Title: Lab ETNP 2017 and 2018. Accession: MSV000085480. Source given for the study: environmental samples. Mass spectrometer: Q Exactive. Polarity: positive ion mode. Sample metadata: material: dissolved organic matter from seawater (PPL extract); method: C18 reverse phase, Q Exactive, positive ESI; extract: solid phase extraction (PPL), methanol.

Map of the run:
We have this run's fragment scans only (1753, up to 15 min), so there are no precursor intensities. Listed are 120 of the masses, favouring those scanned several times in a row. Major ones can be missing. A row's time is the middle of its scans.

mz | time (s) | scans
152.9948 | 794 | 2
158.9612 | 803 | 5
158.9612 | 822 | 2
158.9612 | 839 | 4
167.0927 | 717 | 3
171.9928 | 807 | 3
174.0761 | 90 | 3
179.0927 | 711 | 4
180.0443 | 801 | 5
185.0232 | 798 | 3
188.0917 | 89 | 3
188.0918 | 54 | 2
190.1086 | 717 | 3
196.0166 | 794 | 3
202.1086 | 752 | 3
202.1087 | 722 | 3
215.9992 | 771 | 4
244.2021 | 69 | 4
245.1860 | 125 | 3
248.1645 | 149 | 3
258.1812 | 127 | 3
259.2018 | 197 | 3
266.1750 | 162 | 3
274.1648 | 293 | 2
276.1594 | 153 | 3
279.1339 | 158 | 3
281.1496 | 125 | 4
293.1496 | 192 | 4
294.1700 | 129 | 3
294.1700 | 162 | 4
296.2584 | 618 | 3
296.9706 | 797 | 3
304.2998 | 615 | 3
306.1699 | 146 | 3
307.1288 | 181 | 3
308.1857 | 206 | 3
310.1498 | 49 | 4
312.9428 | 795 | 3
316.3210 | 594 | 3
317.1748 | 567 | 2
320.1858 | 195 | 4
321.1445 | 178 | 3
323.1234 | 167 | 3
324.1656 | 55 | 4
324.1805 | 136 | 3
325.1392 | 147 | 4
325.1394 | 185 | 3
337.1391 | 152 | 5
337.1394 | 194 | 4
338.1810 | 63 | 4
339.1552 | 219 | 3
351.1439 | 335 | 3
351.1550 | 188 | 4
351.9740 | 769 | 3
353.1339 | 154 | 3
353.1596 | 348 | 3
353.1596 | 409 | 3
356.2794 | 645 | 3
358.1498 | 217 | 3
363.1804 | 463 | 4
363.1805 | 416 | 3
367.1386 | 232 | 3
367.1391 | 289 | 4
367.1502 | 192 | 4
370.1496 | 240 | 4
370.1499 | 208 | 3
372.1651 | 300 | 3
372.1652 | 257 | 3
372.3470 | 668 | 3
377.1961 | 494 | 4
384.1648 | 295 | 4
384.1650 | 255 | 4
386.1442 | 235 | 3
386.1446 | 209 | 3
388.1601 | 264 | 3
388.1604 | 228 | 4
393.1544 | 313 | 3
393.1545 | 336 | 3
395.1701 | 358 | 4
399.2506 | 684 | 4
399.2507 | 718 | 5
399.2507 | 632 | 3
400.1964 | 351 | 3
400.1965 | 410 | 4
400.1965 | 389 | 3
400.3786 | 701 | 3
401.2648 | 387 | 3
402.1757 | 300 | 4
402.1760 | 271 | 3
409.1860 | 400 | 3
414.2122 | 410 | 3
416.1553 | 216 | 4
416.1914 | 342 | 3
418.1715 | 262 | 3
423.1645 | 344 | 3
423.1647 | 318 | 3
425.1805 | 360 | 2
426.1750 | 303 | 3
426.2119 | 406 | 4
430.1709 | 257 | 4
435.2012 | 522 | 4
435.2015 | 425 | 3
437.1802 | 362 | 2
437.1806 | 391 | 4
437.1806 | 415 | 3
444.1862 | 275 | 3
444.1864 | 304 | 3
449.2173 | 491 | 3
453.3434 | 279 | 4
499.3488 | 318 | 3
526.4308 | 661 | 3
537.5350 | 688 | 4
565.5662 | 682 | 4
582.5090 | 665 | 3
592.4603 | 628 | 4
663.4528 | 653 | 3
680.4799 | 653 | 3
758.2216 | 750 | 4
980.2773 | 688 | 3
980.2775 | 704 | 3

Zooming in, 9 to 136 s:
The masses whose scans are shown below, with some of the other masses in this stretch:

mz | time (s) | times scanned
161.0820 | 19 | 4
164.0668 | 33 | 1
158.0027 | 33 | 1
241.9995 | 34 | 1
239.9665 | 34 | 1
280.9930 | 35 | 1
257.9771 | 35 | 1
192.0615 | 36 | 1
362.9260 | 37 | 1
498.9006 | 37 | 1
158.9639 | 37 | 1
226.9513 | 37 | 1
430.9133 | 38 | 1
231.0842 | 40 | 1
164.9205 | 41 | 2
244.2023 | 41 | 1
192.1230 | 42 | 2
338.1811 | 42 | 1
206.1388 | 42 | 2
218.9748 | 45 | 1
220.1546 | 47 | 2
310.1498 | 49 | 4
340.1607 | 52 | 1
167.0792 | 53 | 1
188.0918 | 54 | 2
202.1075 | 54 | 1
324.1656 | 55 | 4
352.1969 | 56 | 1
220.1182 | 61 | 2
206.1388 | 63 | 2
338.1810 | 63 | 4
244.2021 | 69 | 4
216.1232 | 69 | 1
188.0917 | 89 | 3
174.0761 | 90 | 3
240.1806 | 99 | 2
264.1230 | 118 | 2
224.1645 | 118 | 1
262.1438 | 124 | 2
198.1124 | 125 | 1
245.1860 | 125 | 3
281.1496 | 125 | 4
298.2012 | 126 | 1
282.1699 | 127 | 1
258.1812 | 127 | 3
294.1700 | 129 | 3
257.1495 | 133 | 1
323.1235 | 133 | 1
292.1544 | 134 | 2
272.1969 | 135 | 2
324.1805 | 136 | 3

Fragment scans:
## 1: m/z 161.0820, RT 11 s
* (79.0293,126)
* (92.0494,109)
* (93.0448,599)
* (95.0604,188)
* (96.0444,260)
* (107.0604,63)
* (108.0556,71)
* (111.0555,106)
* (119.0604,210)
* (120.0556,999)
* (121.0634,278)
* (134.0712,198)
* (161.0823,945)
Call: Composition C8H9N4+; not identified further. Confidence 0.97.
Assigned peaks: m/z 161.0823 precursor; m/z 134.0712 C7H8N3+; m/z 121.0634 C6H7N3+•; m/z 120.0556 C6H6N3+; m/z 119.0604 C7H7N2+; m/z 108.0556 C5H6N3+; m/z 107.0604 C6H7N2+; m/z 95.0604 C5H7N2+; m/z 93.0448 C5H5N2+; m/z 92.0494 C6H6N+; m/z 79.0293 C4H3N2+

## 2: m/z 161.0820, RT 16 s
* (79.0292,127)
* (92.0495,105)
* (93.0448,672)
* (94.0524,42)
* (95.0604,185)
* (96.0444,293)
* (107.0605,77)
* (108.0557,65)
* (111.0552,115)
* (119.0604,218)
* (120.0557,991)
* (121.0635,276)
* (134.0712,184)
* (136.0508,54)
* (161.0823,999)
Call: Composition C8H9N4+; not identified further. Confidence 0.97.
Assigned peaks: m/z 161.0823 precursor; m/z 134.0712 C7H8N3+; m/z 121.0635 C6H7N3+•; m/z 120.0557 C6H6N3+; m/z 119.0604 C7H7N2+; m/z 108.0557 C5H6N3+; m/z 107.0605 C6H7N2+; m/z 95.0604 C5H7N2+; m/z 93.0448 C5H5N2+; m/z 92.0495 C6H6N+; m/z 79.0292 C4H3N2+

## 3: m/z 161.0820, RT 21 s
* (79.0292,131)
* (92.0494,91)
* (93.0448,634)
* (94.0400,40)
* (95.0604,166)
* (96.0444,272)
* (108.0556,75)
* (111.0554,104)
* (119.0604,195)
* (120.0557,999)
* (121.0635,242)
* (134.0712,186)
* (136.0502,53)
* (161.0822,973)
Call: Composition C8H9N4+; not identified further. Confidence 0.97.
Assigned peaks: m/z 161.0822 precursor; m/z 134.0712 C7H8N3+; m/z 121.0635 C6H7N3+•; m/z 120.0557 C6H6N3+; m/z 119.0604 C7H7N2+; m/z 108.0556 C5H6N3+; m/z 95.0604 C5H7N2+; m/z 94.0400 C4H4N3+; m/z 93.0448 C5H5N2+; m/z 92.0494 C6H6N+; m/z 79.0292 C4H3N2+

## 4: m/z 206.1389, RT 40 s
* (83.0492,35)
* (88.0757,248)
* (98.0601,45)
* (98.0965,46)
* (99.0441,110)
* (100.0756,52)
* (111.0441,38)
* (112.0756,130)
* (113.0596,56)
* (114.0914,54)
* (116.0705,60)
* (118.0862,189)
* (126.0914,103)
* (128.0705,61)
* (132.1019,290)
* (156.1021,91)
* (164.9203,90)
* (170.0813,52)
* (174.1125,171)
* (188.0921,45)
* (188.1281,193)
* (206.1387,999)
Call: Composition C9H20NO4+; not identified further. Confidence 1.00.
Assigned peaks: m/z 206.1387 precursor; m/z 188.1281 C9H18NO3+; m/z 174.1125 C8H16NO3+; m/z 156.1021 C8H14NO2+; m/z 132.1019 C6H14NO2+; m/z 128.0705 C6H10NO2+; m/z 126.0914 C7H12NO+; m/z 118.0862 C5H12NO2+; m/z 116.0705 C5H10NO2+; m/z 114.0914 C6H12NO+; m/z 113.0596 C6H9O2+; m/z 112.0756 C6H10NO+; m/z 111.0441 C6H7O2+; m/z 100.0756 C5H10NO+; m/z 99.0441 C5H7O2+; m/z 98.0965 C6H12N+; m/z 98.0601 C5H8NO+; m/z 88.0757 C4H10NO+; m/z 83.0492 C5H7O+

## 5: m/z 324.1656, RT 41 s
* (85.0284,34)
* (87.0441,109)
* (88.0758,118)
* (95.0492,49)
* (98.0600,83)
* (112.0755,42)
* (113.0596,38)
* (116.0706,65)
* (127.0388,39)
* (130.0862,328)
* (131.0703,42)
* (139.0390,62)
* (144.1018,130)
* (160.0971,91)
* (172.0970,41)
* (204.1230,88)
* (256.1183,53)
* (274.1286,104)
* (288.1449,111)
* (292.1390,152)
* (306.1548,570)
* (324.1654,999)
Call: Likely formula C13H25NO8 ([M+H]+, ion C13H26NO8+). Confidence 0.91.
Assigned peaks: m/z 324.1654 precursor; m/z 306.1548 C13H24NO7+; m/z 292.1390 C12H22NO7+; m/z 288.1449 C13H22NO6+; m/z 274.1286 C12H20NO6+; m/z 256.1183 C12H18NO5+; m/z 204.1230 C9H18NO4+; m/z 172.0970 C8H14NO3+; m/z 160.0971 C7H14NO3+; m/z 144.1018 C7H14NO2+; m/z 139.0390 C7H7O3+; m/z 131.0703 C6H11O3+; m/z 130.0862 C6H12NO2+; m/z 127.0388 C6H7O3+; m/z 116.0706 C5H10NO2+; m/z 113.0596 C6H9O2+; m/z 112.0755 C6H10NO+; m/z 98.0600 C5H8NO+; m/z 95.0492 C6H7O+; m/z 88.0758 C4H10NO+; m/z 87.0441 C4H7O2+; m/z 85.0284 C4H5O2+

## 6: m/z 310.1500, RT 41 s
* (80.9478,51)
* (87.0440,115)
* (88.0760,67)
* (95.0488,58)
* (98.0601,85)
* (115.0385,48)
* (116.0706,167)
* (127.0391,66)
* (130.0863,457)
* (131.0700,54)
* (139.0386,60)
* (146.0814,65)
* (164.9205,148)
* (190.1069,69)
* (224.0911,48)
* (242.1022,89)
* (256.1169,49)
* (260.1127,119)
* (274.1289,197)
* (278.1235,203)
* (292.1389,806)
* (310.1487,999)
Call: Likely formula C12H23NO8 ([M+H]+, ion C12H24NO8+). Confidence 0.98.
Assigned peaks: m/z 310.1487 precursor; m/z 292.1389 C12H22NO7+; m/z 278.1235 C11H20NO7+; m/z 274.1289 C12H20NO6+; m/z 260.1127 C11H18NO6+; m/z 242.1022 C11H16NO5+; m/z 224.0911 C11H14NO4+; m/z 190.1069 C8H16NO4+; m/z 146.0814 C6H12NO3+; m/z 139.0386 C7H7O3+; m/z 131.0700 C6H11O3+; m/z 130.0863 C6H12NO2+; m/z 127.0391 C6H7O3+; m/z 116.0706 C5H10NO2+; m/z 115.0385 C5H7O3+; m/z 98.0601 C5H8NO+; m/z 95.0488 C6H7O+; m/z 88.0760 C4H10NO+; m/z 87.0440 C4H7O2+

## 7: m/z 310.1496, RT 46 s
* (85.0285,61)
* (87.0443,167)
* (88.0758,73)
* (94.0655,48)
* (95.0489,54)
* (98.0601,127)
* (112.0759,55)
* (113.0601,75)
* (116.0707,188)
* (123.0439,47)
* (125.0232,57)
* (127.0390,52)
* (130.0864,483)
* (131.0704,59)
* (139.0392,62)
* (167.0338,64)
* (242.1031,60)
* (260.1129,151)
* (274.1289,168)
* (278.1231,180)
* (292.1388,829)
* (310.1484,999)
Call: Likely formula C12H23NO8 ([M+H]+, ion C12H24NO8+). Confidence 0.97.
Assigned peaks: m/z 310.1484 precursor; m/z 292.1388 C12H22NO7+; m/z 278.1231 C11H20NO7+; m/z 274.1289 C12H20NO6+; m/z 260.1129 C11H18NO6+; m/z 242.1031 C11H16NO5+; m/z 167.0338 C8H7O4+; m/z 139.0392 C7H7O3+; m/z 131.0704 C6H11O3+; m/z 130.0864 C6H12NO2+; m/z 127.0390 C6H7O3+; m/z 125.0232 C6H5O3+; m/z 123.0439 C7H7O2+; m/z 116.0707 C5H10NO2+; m/z 113.0601 C6H9O2+; m/z 112.0759 C6H10NO+; m/z 98.0601 C5H8NO+; m/z 95.0489 C6H7O+; m/z 94.0655 C6H8N+; m/z 88.0758 C4H10NO+; m/z 87.0443 C4H7O2+; m/z 85.0285 C4H5O2+

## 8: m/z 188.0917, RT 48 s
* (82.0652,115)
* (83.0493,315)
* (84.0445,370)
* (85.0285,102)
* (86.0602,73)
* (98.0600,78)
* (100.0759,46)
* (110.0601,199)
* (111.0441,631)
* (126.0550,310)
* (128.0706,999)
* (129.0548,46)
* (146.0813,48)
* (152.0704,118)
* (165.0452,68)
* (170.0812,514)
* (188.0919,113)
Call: Composition C8H14NO4+; not identified further. Confidence 1.00.
Assigned peaks: m/z 188.0919 precursor; m/z 170.0812 C8H12NO3+; m/z 152.0704 C8H10NO2+; m/z 146.0813 C6H12NO3+; m/z 129.0548 C6H9O3+; m/z 128.0706 C6H10NO2+; m/z 126.0550 C6H8NO2+; m/z 111.0441 C6H7O2+; m/z 110.0601 C6H8NO+; m/z 100.0759 C5H10NO+; m/z 98.0600 C5H8NO+; m/z 86.0602 C4H8NO+; m/z 85.0285 C4H5O2+; m/z 84.0445 C4H6NO+; m/z 83.0493 C5H7O+; m/z 82.0652 C5H8N+

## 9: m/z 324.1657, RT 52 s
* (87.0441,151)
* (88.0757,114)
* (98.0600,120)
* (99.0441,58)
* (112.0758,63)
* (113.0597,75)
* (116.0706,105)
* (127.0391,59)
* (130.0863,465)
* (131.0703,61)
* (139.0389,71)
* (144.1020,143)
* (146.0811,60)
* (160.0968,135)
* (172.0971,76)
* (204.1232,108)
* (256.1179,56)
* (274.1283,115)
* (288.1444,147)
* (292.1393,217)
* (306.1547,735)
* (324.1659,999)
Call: Composition C13H26NO8+; not identified further. Confidence 1.00.
Assigned peaks: m/z 324.1659 precursor; m/z 306.1547 C13H24NO7+; m/z 292.1393 C12H22NO7+; m/z 288.1444 C13H22NO6+; m/z 274.1283 C12H20NO6+; m/z 256.1179 C12H18NO5+; m/z 204.1232 C9H18NO4+; m/z 172.0971 C8H14NO3+; m/z 160.0968 C7H14NO3+; m/z 146.0811 C6H12NO3+; m/z 144.1020 C7H14NO2+; m/z 139.0389 C7H7O3+; m/z 131.0703 C6H11O3+; m/z 130.0863 C6H12NO2+; m/z 127.0391 C6H7O3+; m/z 116.0706 C5H10NO2+; m/z 113.0597 C6H9O2+; m/z 112.0758 C6H10NO+; m/z 99.0441 C5H7O2+; m/z 98.0600 C5H8NO+; m/z 88.0757 C4H10NO+; m/z 87.0441 C4H7O2+

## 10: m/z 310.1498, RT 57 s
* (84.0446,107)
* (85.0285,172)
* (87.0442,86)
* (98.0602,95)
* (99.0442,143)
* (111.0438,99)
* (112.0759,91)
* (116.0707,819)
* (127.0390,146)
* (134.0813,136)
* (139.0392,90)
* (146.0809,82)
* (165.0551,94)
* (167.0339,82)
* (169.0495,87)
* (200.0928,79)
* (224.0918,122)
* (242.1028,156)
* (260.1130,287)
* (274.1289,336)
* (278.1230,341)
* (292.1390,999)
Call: Composition C12H24NO8+; not identified further. Confidence 1.00. Likely class: Organooxygen compounds.
Assigned peaks: m/z 292.1390 C12H22NO7+; m/z 278.1230 C11H20NO7+; m/z 274.1289 C12H20NO6+; m/z 260.1130 C11H18NO6+; m/z 242.1028 C11H16NO5+; m/z 224.0918 C11H14NO4+; m/z 200.0928 C9H14NO4+; m/z 169.0495 C8H9O4+; m/z 167.0339 C8H7O4+; m/z 165.0551 C9H9O3+; m/z 146.0809 C6H12NO3+; m/z 139.0392 C7H7O3+; m/z 134.0813 C5H12NO3+; m/z 127.0390 C6H7O3+; m/z 116.0707 C5H10NO2+; m/z 112.0759 C6H10NO+; m/z 111.0438 C6H7O2+; m/z 99.0442 C5H7O2+; m/z 98.0602 C5H8NO+; m/z 87.0442 C4H7O2+; m/z 85.0285 C4H5O2+; m/z 84.0446 C4H6NO+

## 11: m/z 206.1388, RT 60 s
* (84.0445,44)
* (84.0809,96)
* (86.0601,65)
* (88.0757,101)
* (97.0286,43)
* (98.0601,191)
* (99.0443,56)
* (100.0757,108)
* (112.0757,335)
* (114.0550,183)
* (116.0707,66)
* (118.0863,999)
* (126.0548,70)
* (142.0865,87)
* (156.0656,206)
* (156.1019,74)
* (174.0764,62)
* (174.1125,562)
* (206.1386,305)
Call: Composition C9H20NO4+; not identified further. Confidence 0.94.
Assigned peaks: m/z 206.1386 precursor; m/z 174.1125 C8H16NO3+; m/z 156.1019 C8H14NO2+; m/z 142.0865 C7H12NO2+; m/z 126.0548 C6H8NO2+; m/z 118.0863 C5H12NO2+; m/z 116.0707 C5H10NO2+; m/z 112.0757 C6H10NO+; m/z 100.0757 C5H10NO+; m/z 99.0443 C5H7O2+; m/z 98.0601 C5H8NO+; m/z 97.0286 C5H5O2+; m/z 88.0757 C4H10NO+; m/z 86.0601 C4H8NO+; m/z 84.0809 C5H10N+; m/z 84.0445 C4H6NO+

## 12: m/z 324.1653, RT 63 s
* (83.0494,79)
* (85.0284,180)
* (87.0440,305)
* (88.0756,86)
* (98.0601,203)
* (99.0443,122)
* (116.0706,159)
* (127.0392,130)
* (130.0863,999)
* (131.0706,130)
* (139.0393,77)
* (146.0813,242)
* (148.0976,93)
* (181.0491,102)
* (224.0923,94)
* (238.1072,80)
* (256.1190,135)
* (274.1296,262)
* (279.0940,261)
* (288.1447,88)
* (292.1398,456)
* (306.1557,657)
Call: Likely formula C13H25NO8 ([M+H]+, ion C13H26NO8+). Confidence 0.89.
Assigned peaks: m/z 306.1557 C13H24NO7+; m/z 292.1398 C12H22NO7+; m/z 288.1447 C13H22NO6+; m/z 274.1296 C12H20NO6+; m/z 256.1190 C12H18NO5+; m/z 238.1072 C12H16NO4+; m/z 224.0923 C11H14NO4+; m/z 148.0976 C6H14NO3+; m/z 146.0813 C6H12NO3+; m/z 139.0393 C7H7O3+; m/z 131.0706 C6H11O3+; m/z 130.0863 C6H12NO2+; m/z 127.0392 C6H7O3+; m/z 116.0706 C5H10NO2+; m/z 99.0443 C5H7O2+; m/z 98.0601 C5H8NO+; m/z 88.0756 C4H10NO+; m/z 87.0440 C4H7O2+; m/z 85.0284 C4H5O2+; m/z 83.0494 C5H7O+

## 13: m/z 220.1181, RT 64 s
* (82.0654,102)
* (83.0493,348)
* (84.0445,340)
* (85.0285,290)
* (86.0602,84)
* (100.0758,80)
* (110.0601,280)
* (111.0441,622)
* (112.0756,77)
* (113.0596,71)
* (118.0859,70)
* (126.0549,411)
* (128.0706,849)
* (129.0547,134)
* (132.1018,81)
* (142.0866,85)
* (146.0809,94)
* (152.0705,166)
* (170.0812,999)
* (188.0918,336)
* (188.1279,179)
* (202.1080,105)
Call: Likely formula C9H17NO5 ([M+H]+, ion C9H18NO5+). Confidence 0.99.
Assigned peaks: m/z 202.1080 C9H16NO4+; m/z 188.0918 C8H14NO4+; m/z 170.0812 C8H12NO3+; m/z 152.0705 C8H10NO2+; m/z 146.0809 C6H12NO3+; m/z 142.0866 C7H12NO2+; m/z 132.1018 C6H14NO2+; m/z 129.0547 C6H9O3+; m/z 128.0706 C6H10NO2+; m/z 126.0549 C6H8NO2+; m/z 118.0859 C5H12NO2+; m/z 113.0596 C6H9O2+; m/z 112.0756 C6H10NO+; m/z 111.0441 C6H7O2+; m/z 110.0601 C6H8NO+; m/z 100.0758 C5H10NO+; m/z 86.0602 C4H8NO+; m/z 85.0285 C4H5O2+; m/z 84.0445 C4H6NO+; m/z 83.0493 C5H7O+; m/z 82.0654 C5H8N+

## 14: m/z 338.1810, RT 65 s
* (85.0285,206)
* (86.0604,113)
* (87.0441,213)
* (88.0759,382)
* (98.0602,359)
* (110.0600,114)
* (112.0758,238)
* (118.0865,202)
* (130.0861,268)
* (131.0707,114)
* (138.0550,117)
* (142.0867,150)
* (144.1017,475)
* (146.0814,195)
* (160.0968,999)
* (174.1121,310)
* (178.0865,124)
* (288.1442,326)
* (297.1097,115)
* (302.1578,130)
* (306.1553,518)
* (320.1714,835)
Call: Composition C14H28NO8+; not identified further. Confidence 1.00. Likely class: Organooxygen compounds.
Assigned peaks: m/z 320.1714 C14H26NO7+; m/z 306.1553 C13H24NO7+; m/z 288.1442 C13H22NO6+; m/z 178.0865 C10H12NO2+; m/z 174.1121 C8H16NO3+; m/z 160.0968 C7H14NO3+; m/z 146.0814 C6H12NO3+; m/z 144.1017 C7H14NO2+; m/z 142.0867 C7H12NO2+; m/z 138.0550 C7H8NO2+; m/z 131.0707 C6H11O3+; m/z 130.0861 C6H12NO2+; m/z 118.0865 C5H12NO2+; m/z 112.0758 C6H10NO+; m/z 110.0600 C6H8NO+; m/z 98.0602 C5H8NO+; m/z 88.0759 C4H10NO+; m/z 87.0441 C4H7O2+; m/z 86.0604 C4H8NO+; m/z 85.0285 C4H5O2+

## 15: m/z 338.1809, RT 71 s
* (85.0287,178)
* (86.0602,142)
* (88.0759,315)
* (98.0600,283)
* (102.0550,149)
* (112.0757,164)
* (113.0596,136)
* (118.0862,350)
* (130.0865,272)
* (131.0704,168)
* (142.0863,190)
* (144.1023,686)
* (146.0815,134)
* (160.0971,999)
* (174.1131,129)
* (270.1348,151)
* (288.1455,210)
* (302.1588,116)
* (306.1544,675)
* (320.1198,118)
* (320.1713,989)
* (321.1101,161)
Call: Composition C14H28NO8+; not identified further. Confidence 1.00. Likely class: Organooxygen compounds.
Assigned peaks: m/z 320.1713 C14H26NO7+; m/z 306.1544 C13H24NO7+; m/z 174.1131 C8H16NO3+; m/z 160.0971 C7H14NO3+; m/z 146.0815 C6H12NO3+; m/z 144.1023 C7H14NO2+; m/z 142.0863 C7H12NO2+; m/z 131.0704 C6H11O3+; m/z 130.0865 C6H12NO2+; m/z 118.0862 C5H12NO2+; m/z 113.0596 C6H9O2+; m/z 112.0757 C6H10NO+; m/z 102.0550 C4H8NO2+; m/z 98.0600 C5H8NO+; m/z 88.0759 C4H10NO+; m/z 86.0602 C4H8NO+; m/z 85.0287 C4H5O2+

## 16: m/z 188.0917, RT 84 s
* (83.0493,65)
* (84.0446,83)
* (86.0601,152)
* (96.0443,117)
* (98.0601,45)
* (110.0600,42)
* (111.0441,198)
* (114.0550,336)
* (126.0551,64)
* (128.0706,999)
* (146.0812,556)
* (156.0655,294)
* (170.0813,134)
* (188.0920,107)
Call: Composition C8H14NO4+; not identified further. Confidence 1.00.
Assigned peaks: m/z 188.0920 precursor; m/z 170.0813 C8H12NO3+; m/z 156.0655 C7H10NO3+; m/z 146.0812 C6H12NO3+; m/z 128.0706 C6H10NO2+; m/z 126.0551 C6H8NO2+; m/z 114.0550 C5H8NO2+; m/z 111.0441 C6H7O2+; m/z 110.0600 C6H8NO+; m/z 98.0601 C5H8NO+; m/z 96.0443 C5H6NO+; m/z 86.0601 C4H8NO+; m/z 84.0446 C4H6NO+; m/z 83.0493 C5H7O+

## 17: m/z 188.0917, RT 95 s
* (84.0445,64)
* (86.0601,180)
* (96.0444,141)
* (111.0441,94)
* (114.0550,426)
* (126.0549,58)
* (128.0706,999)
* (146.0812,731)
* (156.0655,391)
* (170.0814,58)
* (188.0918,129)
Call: Composition C8H14NO4+; not identified further. Confidence 1.00.
Assigned peaks: m/z 188.0918 precursor; m/z 170.0814 C8H12NO3+; m/z 156.0655 C7H10NO3+; m/z 146.0812 C6H12NO3+; m/z 128.0706 C6H10NO2+; m/z 126.0549 C6H8NO2+; m/z 114.0550 C5H8NO2+; m/z 111.0441 C6H7O2+; m/z 96.0444 C5H6NO+; m/z 86.0601 C4H8NO+; m/z 84.0445 C4H6NO+

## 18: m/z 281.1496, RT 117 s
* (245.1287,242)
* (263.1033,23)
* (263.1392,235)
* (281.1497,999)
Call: Composition C14H21N2O4+; not identified further. Confidence 0.99.
Possible structures for C14H20N2O4 [M+H]+ (probability): 0.16 NCCCC(NC(Cc1ccccc1)C(=O)O)C(=O)O; 0.09 2,5-bis(propylamino)terephthalic acid, CCCNc1cc(C(=O)O)c(NCCC)cc1C(=O)O; 0.75 not listed
Assigned peaks: m/z 281.1497 precursor; m/z 263.1392 C14H19N2O3+; m/z 245.1287 C14H17N2O2+

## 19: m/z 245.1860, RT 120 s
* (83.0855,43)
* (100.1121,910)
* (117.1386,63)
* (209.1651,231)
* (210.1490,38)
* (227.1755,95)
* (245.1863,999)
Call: Likely formula C12H24N2O3 ([M+H]+, ion C12H25N2O3+). Confidence 0.99.
Possible structures for C12H24N2O3 [M+H]+ (probability): 0.22 6-(6-aminohexylamino)-6-oxohexanoic acid, NCCCCCCNC(=O)CCCCC(=O)O (in silico); 0.78 not listed
Assigned peaks: m/z 245.1863 precursor; m/z 227.1755 C12H23N2O2+; m/z 210.1490 C12H20NO2+; m/z 209.1651 C12H21N2O+; m/z 117.1386 C6H17N2+; m/z 100.1121 C6H14N+; m/z 83.0855 C6H11+

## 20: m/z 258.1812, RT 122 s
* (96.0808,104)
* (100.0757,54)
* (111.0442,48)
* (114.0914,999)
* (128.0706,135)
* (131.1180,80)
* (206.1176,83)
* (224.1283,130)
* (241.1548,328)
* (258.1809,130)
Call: Likely formula C12H23N3O3 ([M+H]+, ion C12H24N3O3+). Confidence 0.97. Likely class: Fatty Acyls.
Possible structures for C12H23N3O3 [M+H]+ (probability): 0.18 NC(=O)CCCCCNC(=O)CCCCC(N)=O (in silico); 0.82 not listed
Assigned peaks: m/z 258.1809 precursor; m/z 241.1548 C12H21N2O3+; m/z 131.1180 C6H15N2O+; m/z 128.0706 C6H10NO2+; m/z 114.0914 C6H12NO+; m/z 111.0442 C6H7O2+; m/z 100.0757 C5H10NO+; m/z 96.0808 C6H10N+

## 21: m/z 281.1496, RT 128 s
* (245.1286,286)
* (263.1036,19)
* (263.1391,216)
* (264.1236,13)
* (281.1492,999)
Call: Composition C14H21N2O4+; not identified further. Confidence 0.99.
Possible structures for C14H20N2O4 [M+H]+ (probability): 0.16 NCCCC(NC(Cc1ccccc1)C(=O)O)C(=O)O; 0.09 2,5-bis(propylamino)terephthalic acid, CCCNc1cc(C(=O)O)c(NCCC)cc1C(=O)O; 0.75 not listed
Assigned peaks: m/z 281.1492 precursor; m/z 264.1236 C14H18NO4+; m/z 263.1391 C14H19N2O3+; m/z 245.1286 C14H17N2O2+

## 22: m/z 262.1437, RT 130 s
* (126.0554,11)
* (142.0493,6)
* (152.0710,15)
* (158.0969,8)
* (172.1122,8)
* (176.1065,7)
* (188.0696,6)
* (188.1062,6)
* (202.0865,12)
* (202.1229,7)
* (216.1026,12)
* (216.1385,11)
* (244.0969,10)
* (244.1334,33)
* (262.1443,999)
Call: Composition C15H20NO3+; not identified further. Confidence 0.99.
Possible structures for C15H19NO3 [M+H]+ (probability): 0.07 Psganpene A, CC1=C2CC3(C)C(=CC(O)C(O)C3C)C=C2NC1=O; 0.05 CC1=C2CC34OC3(C)CC3NC34C(C)CC2OC1=O; 0.04 Sterostrein N, CC1(C)CC2C(O)(C1)C(=O)c1cnccc1C2(C)O; 0.04 Lepidamine, CC1CC(=O)C(N)=C2C(=O)C(=O)C3C(C3(C)C)C21C; 0.80 not listed
Assigned peaks: m/z 262.1443 precursor; m/z 244.1334 C15H18NO2+; m/z 216.1385 C14H18NO+; m/z 216.1026 C13H14NO2+; m/z 202.1229 C13H16NO+; m/z 202.0865 C12H12NO2+; m/z 188.1062 C12H14NO+; m/z 176.1065 C11H14NO+; m/z 172.1122 C12H14N+; m/z 158.0969 C11H12N+; m/z 152.0710 C8H10NO2+; m/z 142.0493 C6H8NO3+; m/z 126.0554 C6H8NO2+

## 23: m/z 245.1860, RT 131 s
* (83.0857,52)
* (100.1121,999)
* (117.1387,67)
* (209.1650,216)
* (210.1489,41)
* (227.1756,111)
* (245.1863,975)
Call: Likely formula C12H24N2O3 ([M+H]+, ion C12H25N2O3+). Confidence 0.99.
Possible structures for C12H24N2O3 [M+H]+ (probability): 0.22 6-(6-aminohexylamino)-6-oxohexanoic acid, NCCCCCCNC(=O)CCCCC(=O)O (in silico); 0.78 not listed
Assigned peaks: m/z 245.1863 precursor; m/z 227.1756 C12H23N2O2+; m/z 210.1489 C12H20NO2+; m/z 209.1650 C12H21N2O+; m/z 117.1387 C6H17N2+; m/z 100.1121 C6H14N+; m/z 83.0857 C6H11+

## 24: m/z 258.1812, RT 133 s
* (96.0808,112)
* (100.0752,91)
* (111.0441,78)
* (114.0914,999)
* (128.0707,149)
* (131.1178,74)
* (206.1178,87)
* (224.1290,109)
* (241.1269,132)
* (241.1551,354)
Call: Likely formula C12H23N3O3 ([M+H]+, ion C12H24N3O3+). Confidence 0.96.
Possible structures for C12H23N3O3 [M+H]+ (probability): 0.18 NC(=O)CCCCCNC(=O)CCCCC(N)=O (in silico); 0.82 not listed
Assigned peaks: m/z 241.1551 C12H21N2O3+; m/z 131.1178 C6H15N2O+; m/z 128.0707 C6H10NO2+; m/z 114.0914 C6H12NO+; m/z 111.0441 C6H7O2+; m/z 100.0752 C5H10NO+; m/z 96.0808 C6H10N+

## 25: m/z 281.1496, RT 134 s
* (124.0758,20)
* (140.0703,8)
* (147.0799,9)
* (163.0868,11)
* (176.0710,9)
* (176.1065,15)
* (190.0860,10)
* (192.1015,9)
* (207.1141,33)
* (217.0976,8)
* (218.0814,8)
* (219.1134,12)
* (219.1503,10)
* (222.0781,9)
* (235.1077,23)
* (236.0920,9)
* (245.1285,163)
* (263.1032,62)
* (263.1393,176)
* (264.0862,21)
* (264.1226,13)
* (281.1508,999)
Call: Composition C14H21N2O4+; not identified further. Confidence 0.99.
Possible structures for C14H20N2O4 [M+H]+ (probability): 0.16 NCCCC(NC(Cc1ccccc1)C(=O)O)C(=O)O; 0.09 2,5-bis(propylamino)terephthalic acid, CCCNc1cc(C(=O)O)c(NCCC)cc1C(=O)O; 0.75 not listed
Assigned peaks: m/z 281.1508 precursor; m/z 264.1226 C14H18NO4+; m/z 263.1393 C14H19N2O3+; m/z 245.1285 C14H17N2O2+; m/z 236.0920 C12H14NO4+; m/z 235.1077 C12H15N2O3+; m/z 219.1134 C12H15N2O2+; m/z 218.0814 C12H12NO3+; m/z 217.0976 C12H13N2O2+; m/z 192.1015 C11H14NO2+; m/z 190.0860 C11H12NO2+; m/z 176.1065 C11H14NO+; m/z 176.0710 C10H10NO2+; m/z 163.0868 C9H11N2O+; m/z 147.0799 C10H11O+; m/z 140.0703 C7H10NO2+; m/z 124.0758 C7H10NO+

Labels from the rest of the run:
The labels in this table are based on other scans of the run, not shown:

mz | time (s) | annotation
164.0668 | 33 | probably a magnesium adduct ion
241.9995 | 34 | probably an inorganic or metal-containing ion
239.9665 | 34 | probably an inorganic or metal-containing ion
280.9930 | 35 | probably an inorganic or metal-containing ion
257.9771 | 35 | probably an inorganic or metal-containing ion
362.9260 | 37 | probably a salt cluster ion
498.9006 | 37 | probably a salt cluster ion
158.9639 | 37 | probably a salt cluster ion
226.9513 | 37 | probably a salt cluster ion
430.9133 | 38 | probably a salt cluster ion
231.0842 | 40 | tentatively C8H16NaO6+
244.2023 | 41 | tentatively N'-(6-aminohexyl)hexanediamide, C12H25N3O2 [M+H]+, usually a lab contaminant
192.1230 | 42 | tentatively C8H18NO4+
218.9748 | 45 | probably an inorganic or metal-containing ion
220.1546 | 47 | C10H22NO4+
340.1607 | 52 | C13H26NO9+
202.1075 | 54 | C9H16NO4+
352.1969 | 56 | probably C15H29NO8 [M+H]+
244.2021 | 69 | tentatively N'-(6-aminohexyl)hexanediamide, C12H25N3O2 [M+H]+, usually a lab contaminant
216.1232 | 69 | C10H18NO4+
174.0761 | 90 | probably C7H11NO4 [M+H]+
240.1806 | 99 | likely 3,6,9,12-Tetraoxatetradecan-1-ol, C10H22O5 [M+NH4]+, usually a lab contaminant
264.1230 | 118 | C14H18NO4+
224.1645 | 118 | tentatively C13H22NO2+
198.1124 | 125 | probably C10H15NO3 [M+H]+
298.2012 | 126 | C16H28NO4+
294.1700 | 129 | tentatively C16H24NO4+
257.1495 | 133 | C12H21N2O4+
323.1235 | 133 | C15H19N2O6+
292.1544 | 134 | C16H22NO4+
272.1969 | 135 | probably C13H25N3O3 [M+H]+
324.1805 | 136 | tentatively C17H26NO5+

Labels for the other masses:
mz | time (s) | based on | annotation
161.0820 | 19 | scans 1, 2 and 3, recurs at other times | C8H9N4+ (perhaps background, or a peak's tail)
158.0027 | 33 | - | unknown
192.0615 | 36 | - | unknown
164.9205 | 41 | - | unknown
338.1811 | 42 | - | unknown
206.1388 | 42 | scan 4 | C9H20NO4+
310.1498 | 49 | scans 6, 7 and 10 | probably C12H23NO8 [M+H]+
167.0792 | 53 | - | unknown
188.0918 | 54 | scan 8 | C8H14NO4+
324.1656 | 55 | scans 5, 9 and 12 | probably C13H25NO8 [M+H]+
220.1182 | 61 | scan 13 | probably C9H17NO5 [M+H]+
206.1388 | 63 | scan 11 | C9H20NO4+
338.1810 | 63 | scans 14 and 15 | C14H28NO8+
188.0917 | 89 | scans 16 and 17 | C8H14NO4+
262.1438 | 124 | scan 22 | C15H20NO3+
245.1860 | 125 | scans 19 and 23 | probably C12H24N2O3 [M+H]+
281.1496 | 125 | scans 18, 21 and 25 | C14H21N2O4+
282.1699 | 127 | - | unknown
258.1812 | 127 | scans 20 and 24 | probably C12H23N3O3 [M+H]+